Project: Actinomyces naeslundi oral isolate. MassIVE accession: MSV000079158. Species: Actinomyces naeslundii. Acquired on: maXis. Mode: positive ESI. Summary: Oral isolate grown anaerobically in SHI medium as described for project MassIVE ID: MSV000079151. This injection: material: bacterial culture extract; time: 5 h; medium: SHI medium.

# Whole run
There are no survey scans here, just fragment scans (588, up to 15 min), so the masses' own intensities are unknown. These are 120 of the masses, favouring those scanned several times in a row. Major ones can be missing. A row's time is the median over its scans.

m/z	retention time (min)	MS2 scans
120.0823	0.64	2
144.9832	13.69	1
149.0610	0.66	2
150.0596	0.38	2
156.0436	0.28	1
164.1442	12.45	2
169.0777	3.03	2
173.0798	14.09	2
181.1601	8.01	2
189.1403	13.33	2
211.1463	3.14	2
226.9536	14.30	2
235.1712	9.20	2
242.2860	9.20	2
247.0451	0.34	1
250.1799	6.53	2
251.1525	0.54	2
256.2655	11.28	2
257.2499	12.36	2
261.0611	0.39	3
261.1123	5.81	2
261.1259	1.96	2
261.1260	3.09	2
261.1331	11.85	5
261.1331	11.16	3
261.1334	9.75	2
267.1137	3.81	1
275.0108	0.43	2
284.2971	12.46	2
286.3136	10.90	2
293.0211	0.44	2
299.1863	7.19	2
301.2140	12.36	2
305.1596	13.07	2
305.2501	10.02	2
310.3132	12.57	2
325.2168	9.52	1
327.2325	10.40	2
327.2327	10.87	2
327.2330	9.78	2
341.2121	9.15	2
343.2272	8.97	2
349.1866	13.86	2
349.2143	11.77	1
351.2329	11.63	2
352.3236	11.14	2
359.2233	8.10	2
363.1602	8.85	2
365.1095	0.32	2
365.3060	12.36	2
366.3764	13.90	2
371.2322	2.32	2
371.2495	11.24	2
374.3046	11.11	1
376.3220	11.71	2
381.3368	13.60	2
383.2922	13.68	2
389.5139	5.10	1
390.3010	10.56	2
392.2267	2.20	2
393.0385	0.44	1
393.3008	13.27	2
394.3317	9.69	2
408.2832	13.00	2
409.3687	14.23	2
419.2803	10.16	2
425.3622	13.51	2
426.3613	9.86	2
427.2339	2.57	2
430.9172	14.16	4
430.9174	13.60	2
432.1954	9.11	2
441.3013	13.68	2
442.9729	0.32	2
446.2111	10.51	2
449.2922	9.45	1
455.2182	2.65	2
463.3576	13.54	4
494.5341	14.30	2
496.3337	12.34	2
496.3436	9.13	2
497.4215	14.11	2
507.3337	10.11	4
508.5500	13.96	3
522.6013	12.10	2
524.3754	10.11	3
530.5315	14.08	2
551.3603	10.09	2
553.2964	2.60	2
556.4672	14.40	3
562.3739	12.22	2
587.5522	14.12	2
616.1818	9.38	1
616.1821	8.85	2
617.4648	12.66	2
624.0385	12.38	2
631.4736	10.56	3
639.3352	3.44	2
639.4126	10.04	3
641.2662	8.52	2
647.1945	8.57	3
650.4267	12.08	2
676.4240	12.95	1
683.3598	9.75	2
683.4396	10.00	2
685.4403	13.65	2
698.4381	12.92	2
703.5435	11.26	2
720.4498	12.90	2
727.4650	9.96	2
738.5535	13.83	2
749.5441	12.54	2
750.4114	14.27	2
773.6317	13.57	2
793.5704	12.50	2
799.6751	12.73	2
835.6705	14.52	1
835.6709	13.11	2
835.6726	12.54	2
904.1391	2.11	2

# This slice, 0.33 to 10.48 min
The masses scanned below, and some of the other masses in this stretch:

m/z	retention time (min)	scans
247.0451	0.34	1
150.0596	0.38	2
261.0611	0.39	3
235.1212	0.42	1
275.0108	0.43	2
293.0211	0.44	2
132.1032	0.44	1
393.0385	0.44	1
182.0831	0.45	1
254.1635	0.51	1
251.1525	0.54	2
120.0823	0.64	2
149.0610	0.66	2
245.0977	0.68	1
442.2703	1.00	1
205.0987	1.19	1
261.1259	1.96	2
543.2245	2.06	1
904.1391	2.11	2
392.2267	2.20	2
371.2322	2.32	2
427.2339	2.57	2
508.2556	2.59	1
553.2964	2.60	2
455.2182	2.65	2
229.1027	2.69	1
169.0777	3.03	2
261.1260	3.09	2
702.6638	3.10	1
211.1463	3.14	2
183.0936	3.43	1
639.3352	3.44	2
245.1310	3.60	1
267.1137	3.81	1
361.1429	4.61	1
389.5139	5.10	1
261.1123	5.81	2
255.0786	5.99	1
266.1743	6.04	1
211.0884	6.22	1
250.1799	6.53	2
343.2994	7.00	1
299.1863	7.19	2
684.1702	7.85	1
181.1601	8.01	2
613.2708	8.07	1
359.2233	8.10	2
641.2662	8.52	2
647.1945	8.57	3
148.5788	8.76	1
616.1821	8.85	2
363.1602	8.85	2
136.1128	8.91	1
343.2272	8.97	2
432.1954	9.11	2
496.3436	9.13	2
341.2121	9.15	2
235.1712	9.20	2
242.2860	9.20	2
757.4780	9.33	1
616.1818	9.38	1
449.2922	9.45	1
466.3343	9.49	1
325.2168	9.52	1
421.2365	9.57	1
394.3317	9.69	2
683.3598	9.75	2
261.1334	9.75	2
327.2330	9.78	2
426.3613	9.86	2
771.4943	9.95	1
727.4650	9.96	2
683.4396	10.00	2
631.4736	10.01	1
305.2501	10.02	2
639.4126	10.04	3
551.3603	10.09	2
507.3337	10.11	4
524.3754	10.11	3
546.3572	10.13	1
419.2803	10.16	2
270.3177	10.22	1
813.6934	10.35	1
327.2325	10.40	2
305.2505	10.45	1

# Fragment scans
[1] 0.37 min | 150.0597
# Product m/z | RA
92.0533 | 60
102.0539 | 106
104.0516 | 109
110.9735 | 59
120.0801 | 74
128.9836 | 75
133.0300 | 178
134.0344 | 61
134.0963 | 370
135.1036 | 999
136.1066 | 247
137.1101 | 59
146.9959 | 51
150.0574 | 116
Ion formula C5H12NO2S+; adduct and structure open.

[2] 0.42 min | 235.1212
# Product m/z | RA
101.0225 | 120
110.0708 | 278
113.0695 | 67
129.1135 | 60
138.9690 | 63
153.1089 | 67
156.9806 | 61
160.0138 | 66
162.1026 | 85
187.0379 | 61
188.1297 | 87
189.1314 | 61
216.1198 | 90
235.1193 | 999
Ion formula probably C11H15N4O2+. A better scan would help confirm this.

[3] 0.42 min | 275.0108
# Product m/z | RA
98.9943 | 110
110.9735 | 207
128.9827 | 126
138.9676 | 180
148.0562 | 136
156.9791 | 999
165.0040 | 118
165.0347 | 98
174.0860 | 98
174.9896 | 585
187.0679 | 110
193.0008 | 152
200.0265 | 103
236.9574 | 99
Likely metal adduct ion. A better scan would help confirm this.

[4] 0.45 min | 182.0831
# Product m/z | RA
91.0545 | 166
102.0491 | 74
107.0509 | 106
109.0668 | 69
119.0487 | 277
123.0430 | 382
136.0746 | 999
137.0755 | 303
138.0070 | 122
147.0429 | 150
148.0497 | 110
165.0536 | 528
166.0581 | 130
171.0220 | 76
Ion formula probably C9H12NO3+.
Fragment ions:
  m/z 165.0536 C9H9O3+ (NH3 lost)
  m/z 147.0429 C9H7O2+ (H2O + NH3 lost)
  m/z 136.0746 C8H10NO+ (CH2O2 lost)
  m/z 123.0430 C7H7O2+ (C2H5NO lost)
  m/z 119.0487 C8H7O+ (CH5NO2 lost)
  m/z 91.0545 C7H7+ (C2H5NO3 lost)
Ranked candidates for C9H11NO3 [M+H]+:
  Tyrosine, NC(Cc1ccc(O)cc1)C(=O)O (0.32)
  o-Tyrosine, NC(Cc1ccccc1O)C(=O)O (0.07)
  3-Hydroxyphenylalanine, NC(Cc1cccc(O)c1)C(=O)O (0.04)
  none of these (0.57)

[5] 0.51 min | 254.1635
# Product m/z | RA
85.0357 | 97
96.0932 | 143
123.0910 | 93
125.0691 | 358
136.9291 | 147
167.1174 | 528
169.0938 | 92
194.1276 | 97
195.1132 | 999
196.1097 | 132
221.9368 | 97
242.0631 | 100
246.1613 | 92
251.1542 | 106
Ion formula probably C11H20N5O2+. A better scan would help confirm this.

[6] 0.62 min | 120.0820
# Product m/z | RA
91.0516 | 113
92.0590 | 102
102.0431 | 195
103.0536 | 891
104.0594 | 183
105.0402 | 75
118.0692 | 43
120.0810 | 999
Ion formula C8H10N+; adduct and structure open. A better scan would help confirm this.
Fragment ions:
  m/z 120.0810 C8H10N+ precursor
  m/z 103.0536 C8H7+ (NH3 lost)

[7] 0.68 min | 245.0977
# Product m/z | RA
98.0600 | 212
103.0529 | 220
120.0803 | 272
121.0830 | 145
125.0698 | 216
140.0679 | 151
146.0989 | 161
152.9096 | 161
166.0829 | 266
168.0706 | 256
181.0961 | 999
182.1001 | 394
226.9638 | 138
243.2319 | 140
Ion formula probably C10H17N2O3S+. A better scan would help confirm this.

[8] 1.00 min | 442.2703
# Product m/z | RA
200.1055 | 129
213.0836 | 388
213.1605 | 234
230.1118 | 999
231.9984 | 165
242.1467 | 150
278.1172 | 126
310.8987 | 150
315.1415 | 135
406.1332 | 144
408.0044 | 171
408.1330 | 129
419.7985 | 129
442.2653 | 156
Ion formula probably C20H36N5O6+. This spectrum alone may not be enough to confirm it.

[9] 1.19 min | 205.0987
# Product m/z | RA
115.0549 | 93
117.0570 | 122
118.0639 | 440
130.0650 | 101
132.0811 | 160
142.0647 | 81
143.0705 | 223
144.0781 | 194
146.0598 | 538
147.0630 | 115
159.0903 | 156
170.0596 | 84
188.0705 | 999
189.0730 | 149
[M+H]+ of C11H12N2O2, probably Tryptophan, NC(Cc1c[nH]c2ccccc12)C(=O)O. A better scan would help confirm this.
Fragment ions:
  m/z 188.0705 C11H10NO2+ (NH3 lost)
  m/z 170.0596 C11H8NO+ (H2O + NH3 lost)
  m/z 159.0903 C10H11N2+ tryptophan immonium
  m/z 146.0598 C9H8NO+ (C2H5NO lost)
  m/z 142.0647 C10H8N+ (CH5NO2 lost)
  m/z 132.0811 C9H10N+ (*Cc1c[nH]c2ccccc12)
  m/z 130.0650 C9H8N+ indolylmethyl (quinolinium)
  m/z 118.0639 C8H8N+ (*c1c[nH]c2ccccc12)
  m/z 117.0570 C8H7N+•
Ranked candidates for C11H12N2O2 [M+H]+:
  Tryptophan, NC(Cc1c[nH]c2ccccc12)C(=O)O (0.87)
  none of these (0.13)

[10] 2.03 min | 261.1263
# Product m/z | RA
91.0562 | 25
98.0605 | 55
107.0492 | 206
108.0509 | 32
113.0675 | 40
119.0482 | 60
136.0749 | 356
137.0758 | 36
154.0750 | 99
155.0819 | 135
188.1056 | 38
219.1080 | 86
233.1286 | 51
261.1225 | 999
[M+H]+ of C14H16N2O3; probably cyclo(tyrosyl-prolyl), O=C1NC(Cc2ccc(O)cc2)C(=O)N2CCCC12 or a near isomer.
Fragment ions:
  m/z 261.1225 C14H17N2O3+ precursor
  m/z 233.1286 C13H17N2O2+ (CO lost)
  m/z 188.1056 C12H14NO+ (C2H3NO2 lost)
  m/z 136.0749 C8H10NO+
  m/z 119.0482 C8H7O+
  m/z 107.0492 C7H7O+
  m/z 98.0605 C5H8NO+

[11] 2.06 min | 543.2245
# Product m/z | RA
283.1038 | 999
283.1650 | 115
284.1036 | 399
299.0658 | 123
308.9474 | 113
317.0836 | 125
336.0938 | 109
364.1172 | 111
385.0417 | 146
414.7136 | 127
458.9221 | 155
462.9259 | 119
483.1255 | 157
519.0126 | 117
[2M+Na]+ of C14H16N2O3; probably cyclo(tyrosyl-prolyl), O=C1NC(Cc2ccc(O)cc2)C(=O)N2CCCC12 or a near isomer. This ion alone may not settle the call.
Fragment ions:
  m/z 385.0417 C19H10N2NaO6+
  m/z 364.1172 C21H18NO5+
  m/z 336.0938 C16H15N3NaO4+
  m/z 317.0836 C12H14N4NaO5+
  m/z 284.1036 C18H15NNaO+

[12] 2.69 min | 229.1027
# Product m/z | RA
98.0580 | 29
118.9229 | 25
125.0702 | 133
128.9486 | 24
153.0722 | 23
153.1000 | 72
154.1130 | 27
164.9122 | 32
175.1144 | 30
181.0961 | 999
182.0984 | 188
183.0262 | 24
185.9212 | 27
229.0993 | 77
Tentatively cyclo(methionylpropyl), CSCCC1NC(=O)C2CCCN2C1=O or a related isomer (C10H16N2O2S, [M+H]+).
Fragment ions:
  m/z 229.0993 C10H17N2O2S+ precursor
  m/z 181.0961 C9H13N2O2+ (CH4S lost)
  m/z 125.0702 C6H9N2O+

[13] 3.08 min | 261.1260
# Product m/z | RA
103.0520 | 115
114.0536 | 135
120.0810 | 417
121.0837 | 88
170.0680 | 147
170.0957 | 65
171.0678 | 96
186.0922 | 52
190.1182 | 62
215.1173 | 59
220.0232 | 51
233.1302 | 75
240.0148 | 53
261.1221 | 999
Ion formula probably C14H17N2O3+. A better scan would help confirm this.

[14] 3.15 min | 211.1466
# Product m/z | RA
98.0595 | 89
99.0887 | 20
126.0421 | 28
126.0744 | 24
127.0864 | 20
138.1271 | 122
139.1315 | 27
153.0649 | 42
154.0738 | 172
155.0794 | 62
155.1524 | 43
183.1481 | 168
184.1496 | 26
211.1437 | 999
Tentatively Cyclo(proline-leucine), CC(C)CC1NC(=O)C2CCCN2C1=O or a related isomer (C11H18N2O2, [M+H]+).
Fragment ions:
  m/z 211.1437 C11H19N2O2+ precursor
  m/z 183.1481 C10H19N2O+ (CO lost)
  m/z 154.0738 C7H10N2O2+•
  m/z 153.0649 C7H9N2O2+ (C4H10 lost)
  m/z 138.1271 C9H16N+ (C2H3NO2 lost)
  m/z 127.0864 C6H11N2O+ (C5H8O lost)
  m/z 126.0421 C5H6N2O2+•
  m/z 98.0595 C5H8NO+

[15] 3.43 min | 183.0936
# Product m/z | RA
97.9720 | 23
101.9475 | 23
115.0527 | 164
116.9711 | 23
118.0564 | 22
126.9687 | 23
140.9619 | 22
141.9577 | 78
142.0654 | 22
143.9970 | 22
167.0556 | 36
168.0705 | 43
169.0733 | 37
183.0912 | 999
Ion formula probably C12H11N2+. A better scan would help confirm this.

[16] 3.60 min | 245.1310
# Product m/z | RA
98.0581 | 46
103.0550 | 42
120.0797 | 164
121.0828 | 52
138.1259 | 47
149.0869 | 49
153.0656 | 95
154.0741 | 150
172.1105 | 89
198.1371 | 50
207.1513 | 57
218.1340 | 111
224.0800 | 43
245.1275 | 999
Tentatively cyclo(L-Phe-D-Pro), O=C1NC(Cc2ccccc2)C(=O)N2CCCC12 or a related isomer (C14H16N2O2, [M+H]+).

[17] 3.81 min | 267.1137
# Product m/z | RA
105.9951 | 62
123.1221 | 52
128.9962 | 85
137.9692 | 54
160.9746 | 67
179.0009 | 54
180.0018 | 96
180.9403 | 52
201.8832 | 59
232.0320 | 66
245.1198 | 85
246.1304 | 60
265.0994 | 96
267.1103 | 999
Ion formula C14H16N2NaO2+; adduct and structure open. This ion alone may not settle the call.

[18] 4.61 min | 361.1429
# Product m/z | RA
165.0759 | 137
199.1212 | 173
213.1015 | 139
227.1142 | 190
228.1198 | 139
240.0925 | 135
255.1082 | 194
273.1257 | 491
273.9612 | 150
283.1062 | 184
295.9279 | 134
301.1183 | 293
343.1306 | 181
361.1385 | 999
Ion formula probably C18H21N2O6+. A better scan would help confirm this.

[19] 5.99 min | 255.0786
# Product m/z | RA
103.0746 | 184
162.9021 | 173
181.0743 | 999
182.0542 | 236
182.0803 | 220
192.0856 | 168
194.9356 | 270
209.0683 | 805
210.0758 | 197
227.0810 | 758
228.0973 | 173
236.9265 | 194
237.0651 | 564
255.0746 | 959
Ion formula probably C14H11N2O3+. A better scan would help confirm this.

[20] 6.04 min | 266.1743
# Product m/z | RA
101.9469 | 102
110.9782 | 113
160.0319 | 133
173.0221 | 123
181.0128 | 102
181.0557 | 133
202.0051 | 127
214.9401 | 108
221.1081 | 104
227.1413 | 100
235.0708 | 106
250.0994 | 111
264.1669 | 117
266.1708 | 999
Ion formula C13H25NNaO3+; adduct and structure open. This ion alone may not settle the call. Some main peaks are unassigned, so the spectrum may be mixed.

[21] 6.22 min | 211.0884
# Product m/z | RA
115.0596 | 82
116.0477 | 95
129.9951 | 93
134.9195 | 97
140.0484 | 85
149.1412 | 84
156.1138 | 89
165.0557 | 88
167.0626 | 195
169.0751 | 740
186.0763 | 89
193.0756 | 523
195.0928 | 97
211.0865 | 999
C13H11N2O+; most likely C13H10N2O as [M+H]+. No structure assigned.
Fragment ions:
  m/z 211.0865 C13H11N2O+ precursor
  m/z 193.0756 C13H9N2+ (H2O lost)
  m/z 169.0751 C11H9N2+ (C2H2O lost)
  m/z 165.0557 C12H7N+•
  m/z 140.0484 C10H6N+ (C3H5NO lost)
Ranked candidates for C13H10N2O [M+H]+:
  1-acetyl beta carboline, CC(=O)c1nccc2c1[nH]c1ccccc12 (0.32)
  none of these (0.68)

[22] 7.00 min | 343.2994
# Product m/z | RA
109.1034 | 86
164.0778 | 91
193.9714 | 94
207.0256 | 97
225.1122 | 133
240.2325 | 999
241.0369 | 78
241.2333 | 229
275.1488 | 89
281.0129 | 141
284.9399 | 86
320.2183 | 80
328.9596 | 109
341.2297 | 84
Ion formula probably C19H39N2O3+. A better scan would help confirm this.

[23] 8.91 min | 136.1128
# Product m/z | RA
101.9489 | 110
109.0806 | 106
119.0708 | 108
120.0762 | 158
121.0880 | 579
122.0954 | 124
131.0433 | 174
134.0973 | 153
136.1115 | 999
Ion formula C9H14N+; adduct and structure open.

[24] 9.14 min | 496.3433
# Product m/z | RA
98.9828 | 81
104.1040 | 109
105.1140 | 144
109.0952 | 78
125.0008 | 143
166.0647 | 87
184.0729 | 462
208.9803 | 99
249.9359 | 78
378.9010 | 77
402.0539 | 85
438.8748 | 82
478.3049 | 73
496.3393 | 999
Ion formula C24H51NO7P+; adduct and structure open. A better scan would help confirm this.

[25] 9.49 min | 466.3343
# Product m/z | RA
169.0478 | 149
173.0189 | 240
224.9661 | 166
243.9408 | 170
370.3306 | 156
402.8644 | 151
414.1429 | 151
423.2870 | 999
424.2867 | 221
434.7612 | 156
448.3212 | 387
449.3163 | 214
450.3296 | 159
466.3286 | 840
Ion formula probably C23H49NO6P+. A better scan would help confirm this. Some main peaks are unassigned, so the spectrum may be mixed.

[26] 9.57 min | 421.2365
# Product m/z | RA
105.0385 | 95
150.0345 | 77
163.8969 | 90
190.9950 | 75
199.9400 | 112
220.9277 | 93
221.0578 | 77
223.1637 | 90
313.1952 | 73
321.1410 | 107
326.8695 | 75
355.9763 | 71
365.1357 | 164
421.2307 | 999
Ion formula probably C18H39NaO7P+.

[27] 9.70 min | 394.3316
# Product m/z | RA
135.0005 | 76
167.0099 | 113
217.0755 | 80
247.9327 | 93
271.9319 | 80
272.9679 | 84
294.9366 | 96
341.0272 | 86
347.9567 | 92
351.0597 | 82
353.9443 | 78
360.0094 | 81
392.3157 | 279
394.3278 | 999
Ion formula probably C24H44NO3+.

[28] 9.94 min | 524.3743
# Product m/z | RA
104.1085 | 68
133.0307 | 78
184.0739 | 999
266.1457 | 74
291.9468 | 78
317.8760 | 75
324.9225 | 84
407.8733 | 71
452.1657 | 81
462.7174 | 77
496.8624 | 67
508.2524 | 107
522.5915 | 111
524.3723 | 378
Ion formula probably C26H55NO7P+.

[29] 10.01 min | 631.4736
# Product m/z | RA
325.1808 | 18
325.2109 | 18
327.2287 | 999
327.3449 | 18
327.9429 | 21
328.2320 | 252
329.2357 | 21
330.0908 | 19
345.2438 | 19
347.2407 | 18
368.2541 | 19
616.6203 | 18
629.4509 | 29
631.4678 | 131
Ion formula probably C40H64NaO4+.
Fragment ions:
  m/z 631.4678 C40H64NaO4+ precursor
  m/z 327.2287 C20H32NaO2+

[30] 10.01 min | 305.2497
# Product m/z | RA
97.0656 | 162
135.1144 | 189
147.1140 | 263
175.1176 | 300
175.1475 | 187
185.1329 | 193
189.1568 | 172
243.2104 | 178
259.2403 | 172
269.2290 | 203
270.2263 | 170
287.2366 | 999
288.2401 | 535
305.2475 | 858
Ion formula probably C20H33O2+. Some main peaks are unassigned, so the spectrum may be mixed.

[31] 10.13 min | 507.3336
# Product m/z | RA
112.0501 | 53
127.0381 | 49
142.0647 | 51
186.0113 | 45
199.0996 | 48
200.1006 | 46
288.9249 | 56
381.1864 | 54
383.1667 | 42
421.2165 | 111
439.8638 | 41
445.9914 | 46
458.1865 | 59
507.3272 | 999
Ion formula probably C29H47O7+. A better scan would help confirm this.

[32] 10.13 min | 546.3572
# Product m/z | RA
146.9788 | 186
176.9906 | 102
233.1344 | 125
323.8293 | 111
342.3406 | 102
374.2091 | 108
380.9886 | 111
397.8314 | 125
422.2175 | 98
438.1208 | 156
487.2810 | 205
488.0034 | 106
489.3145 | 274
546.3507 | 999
Ion formula probably C26H54NNaO7P+. This ion alone may not settle the call.

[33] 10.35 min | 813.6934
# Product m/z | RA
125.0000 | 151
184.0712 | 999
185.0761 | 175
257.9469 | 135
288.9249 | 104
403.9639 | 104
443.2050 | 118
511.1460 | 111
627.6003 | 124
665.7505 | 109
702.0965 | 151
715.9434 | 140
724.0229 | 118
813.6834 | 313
Ion formula probably C47H94N2O6P+. A better scan would help confirm this.

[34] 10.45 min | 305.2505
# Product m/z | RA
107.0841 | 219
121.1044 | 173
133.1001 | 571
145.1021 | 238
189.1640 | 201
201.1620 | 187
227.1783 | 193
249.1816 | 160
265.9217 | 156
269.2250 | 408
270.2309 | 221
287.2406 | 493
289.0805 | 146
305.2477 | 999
Ion formula probably C20H33O2+.

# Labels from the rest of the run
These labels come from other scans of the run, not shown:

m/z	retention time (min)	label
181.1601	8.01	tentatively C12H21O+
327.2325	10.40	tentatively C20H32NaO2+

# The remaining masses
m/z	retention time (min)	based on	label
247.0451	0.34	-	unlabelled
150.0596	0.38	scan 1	probably C5H12NO2S+
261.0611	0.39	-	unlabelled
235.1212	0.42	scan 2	tentatively C11H15N4O2+
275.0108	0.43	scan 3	probably a metal adduct ion
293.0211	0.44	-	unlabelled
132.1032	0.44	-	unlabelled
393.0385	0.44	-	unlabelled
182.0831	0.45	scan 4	tentatively C9H12NO3+
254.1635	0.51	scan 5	tentatively C11H20N5O2+
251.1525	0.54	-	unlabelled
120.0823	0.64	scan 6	probably C8H10N+
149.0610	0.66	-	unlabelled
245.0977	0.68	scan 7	tentatively C10H17N2O3S+
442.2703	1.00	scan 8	tentatively C20H36N5O6+
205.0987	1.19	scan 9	likely Tryptophan, C11H12N2O2 [M+H]+
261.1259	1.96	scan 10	likely cyclo(tyrosyl-prolyl) or an isomer, C14H16N2O3 [M+H]+
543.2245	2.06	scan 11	likely cyclo(tyrosyl-prolyl) or an isomer, C14H16N2O3 [2M+Na]+
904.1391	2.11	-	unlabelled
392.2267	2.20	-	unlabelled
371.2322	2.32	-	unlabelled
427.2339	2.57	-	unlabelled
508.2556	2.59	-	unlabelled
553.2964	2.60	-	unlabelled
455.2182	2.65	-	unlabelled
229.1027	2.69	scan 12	tentatively cyclo(methionylpropyl) or an isomer, C10H16N2O2S [M+H]+
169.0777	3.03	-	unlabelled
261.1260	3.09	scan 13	tentatively C14H17N2O3+
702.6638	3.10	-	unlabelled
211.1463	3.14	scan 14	tentatively Cyclo(proline-leucine) or an isomer, C11H18N2O2 [M+H]+
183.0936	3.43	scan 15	tentatively C12H11N2+
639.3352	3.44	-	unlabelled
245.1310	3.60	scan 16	tentatively cyclo(L-Phe-D-Pro) or an isomer, C14H16N2O2 [M+H]+
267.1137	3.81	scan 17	probably C14H16N2NaO2+
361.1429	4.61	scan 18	tentatively C18H21N2O6+
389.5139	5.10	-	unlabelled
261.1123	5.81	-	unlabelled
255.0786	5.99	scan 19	tentatively C14H11N2O3+
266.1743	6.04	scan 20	probably C13H25NNaO3+ (the spectrum may be mixed)
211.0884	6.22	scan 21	probably C13H10N2O [M+H]+
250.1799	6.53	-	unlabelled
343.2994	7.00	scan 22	tentatively C19H39N2O3+
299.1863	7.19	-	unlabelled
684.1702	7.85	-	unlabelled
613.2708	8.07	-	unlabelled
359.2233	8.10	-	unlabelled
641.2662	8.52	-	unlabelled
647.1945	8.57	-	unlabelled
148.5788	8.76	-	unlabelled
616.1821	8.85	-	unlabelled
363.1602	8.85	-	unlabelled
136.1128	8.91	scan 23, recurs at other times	probably C9H14N+ (perhaps background, or a peak's tail)
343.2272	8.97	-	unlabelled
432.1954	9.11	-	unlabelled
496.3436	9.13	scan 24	probably C24H51NO7P+
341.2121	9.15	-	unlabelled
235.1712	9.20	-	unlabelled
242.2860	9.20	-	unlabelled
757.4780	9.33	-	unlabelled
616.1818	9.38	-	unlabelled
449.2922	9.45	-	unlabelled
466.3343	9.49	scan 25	tentatively C23H49NO6P+ (the spectrum may be mixed)
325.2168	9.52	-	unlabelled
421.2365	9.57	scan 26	tentatively C18H39NaO7P+
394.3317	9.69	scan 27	tentatively C24H44NO3+
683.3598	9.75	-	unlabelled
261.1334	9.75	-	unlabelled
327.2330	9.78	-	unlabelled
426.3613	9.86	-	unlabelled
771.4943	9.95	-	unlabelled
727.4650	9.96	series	likely a PEG-type polymer or detergent, in a series with steps of C2H4O
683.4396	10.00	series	likely a PEG-type polymer or detergent, in a series with steps of C2H4O
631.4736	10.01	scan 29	tentatively C40H64NaO4+
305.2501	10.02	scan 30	tentatively C20H33O2+ (the spectrum may be mixed)
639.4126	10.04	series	likely a PEG-type polymer or detergent, in a series with steps of C2H4O
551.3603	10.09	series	likely a PEG-type polymer or detergent, in a series with steps of C2H4O
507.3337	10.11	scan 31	tentatively C29H47O7+, in a PEG-type series, so probably a contaminant
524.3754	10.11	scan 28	tentatively C26H55NO7P+
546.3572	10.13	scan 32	tentatively C26H54NNaO7P+
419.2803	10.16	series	likely a PEG-type polymer or detergent, in a series with steps of C2H4O
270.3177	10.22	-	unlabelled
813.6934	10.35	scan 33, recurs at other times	tentatively C47H94N2O6P+ (perhaps background, or a peak's tail)
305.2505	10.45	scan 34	tentatively C20H33O2+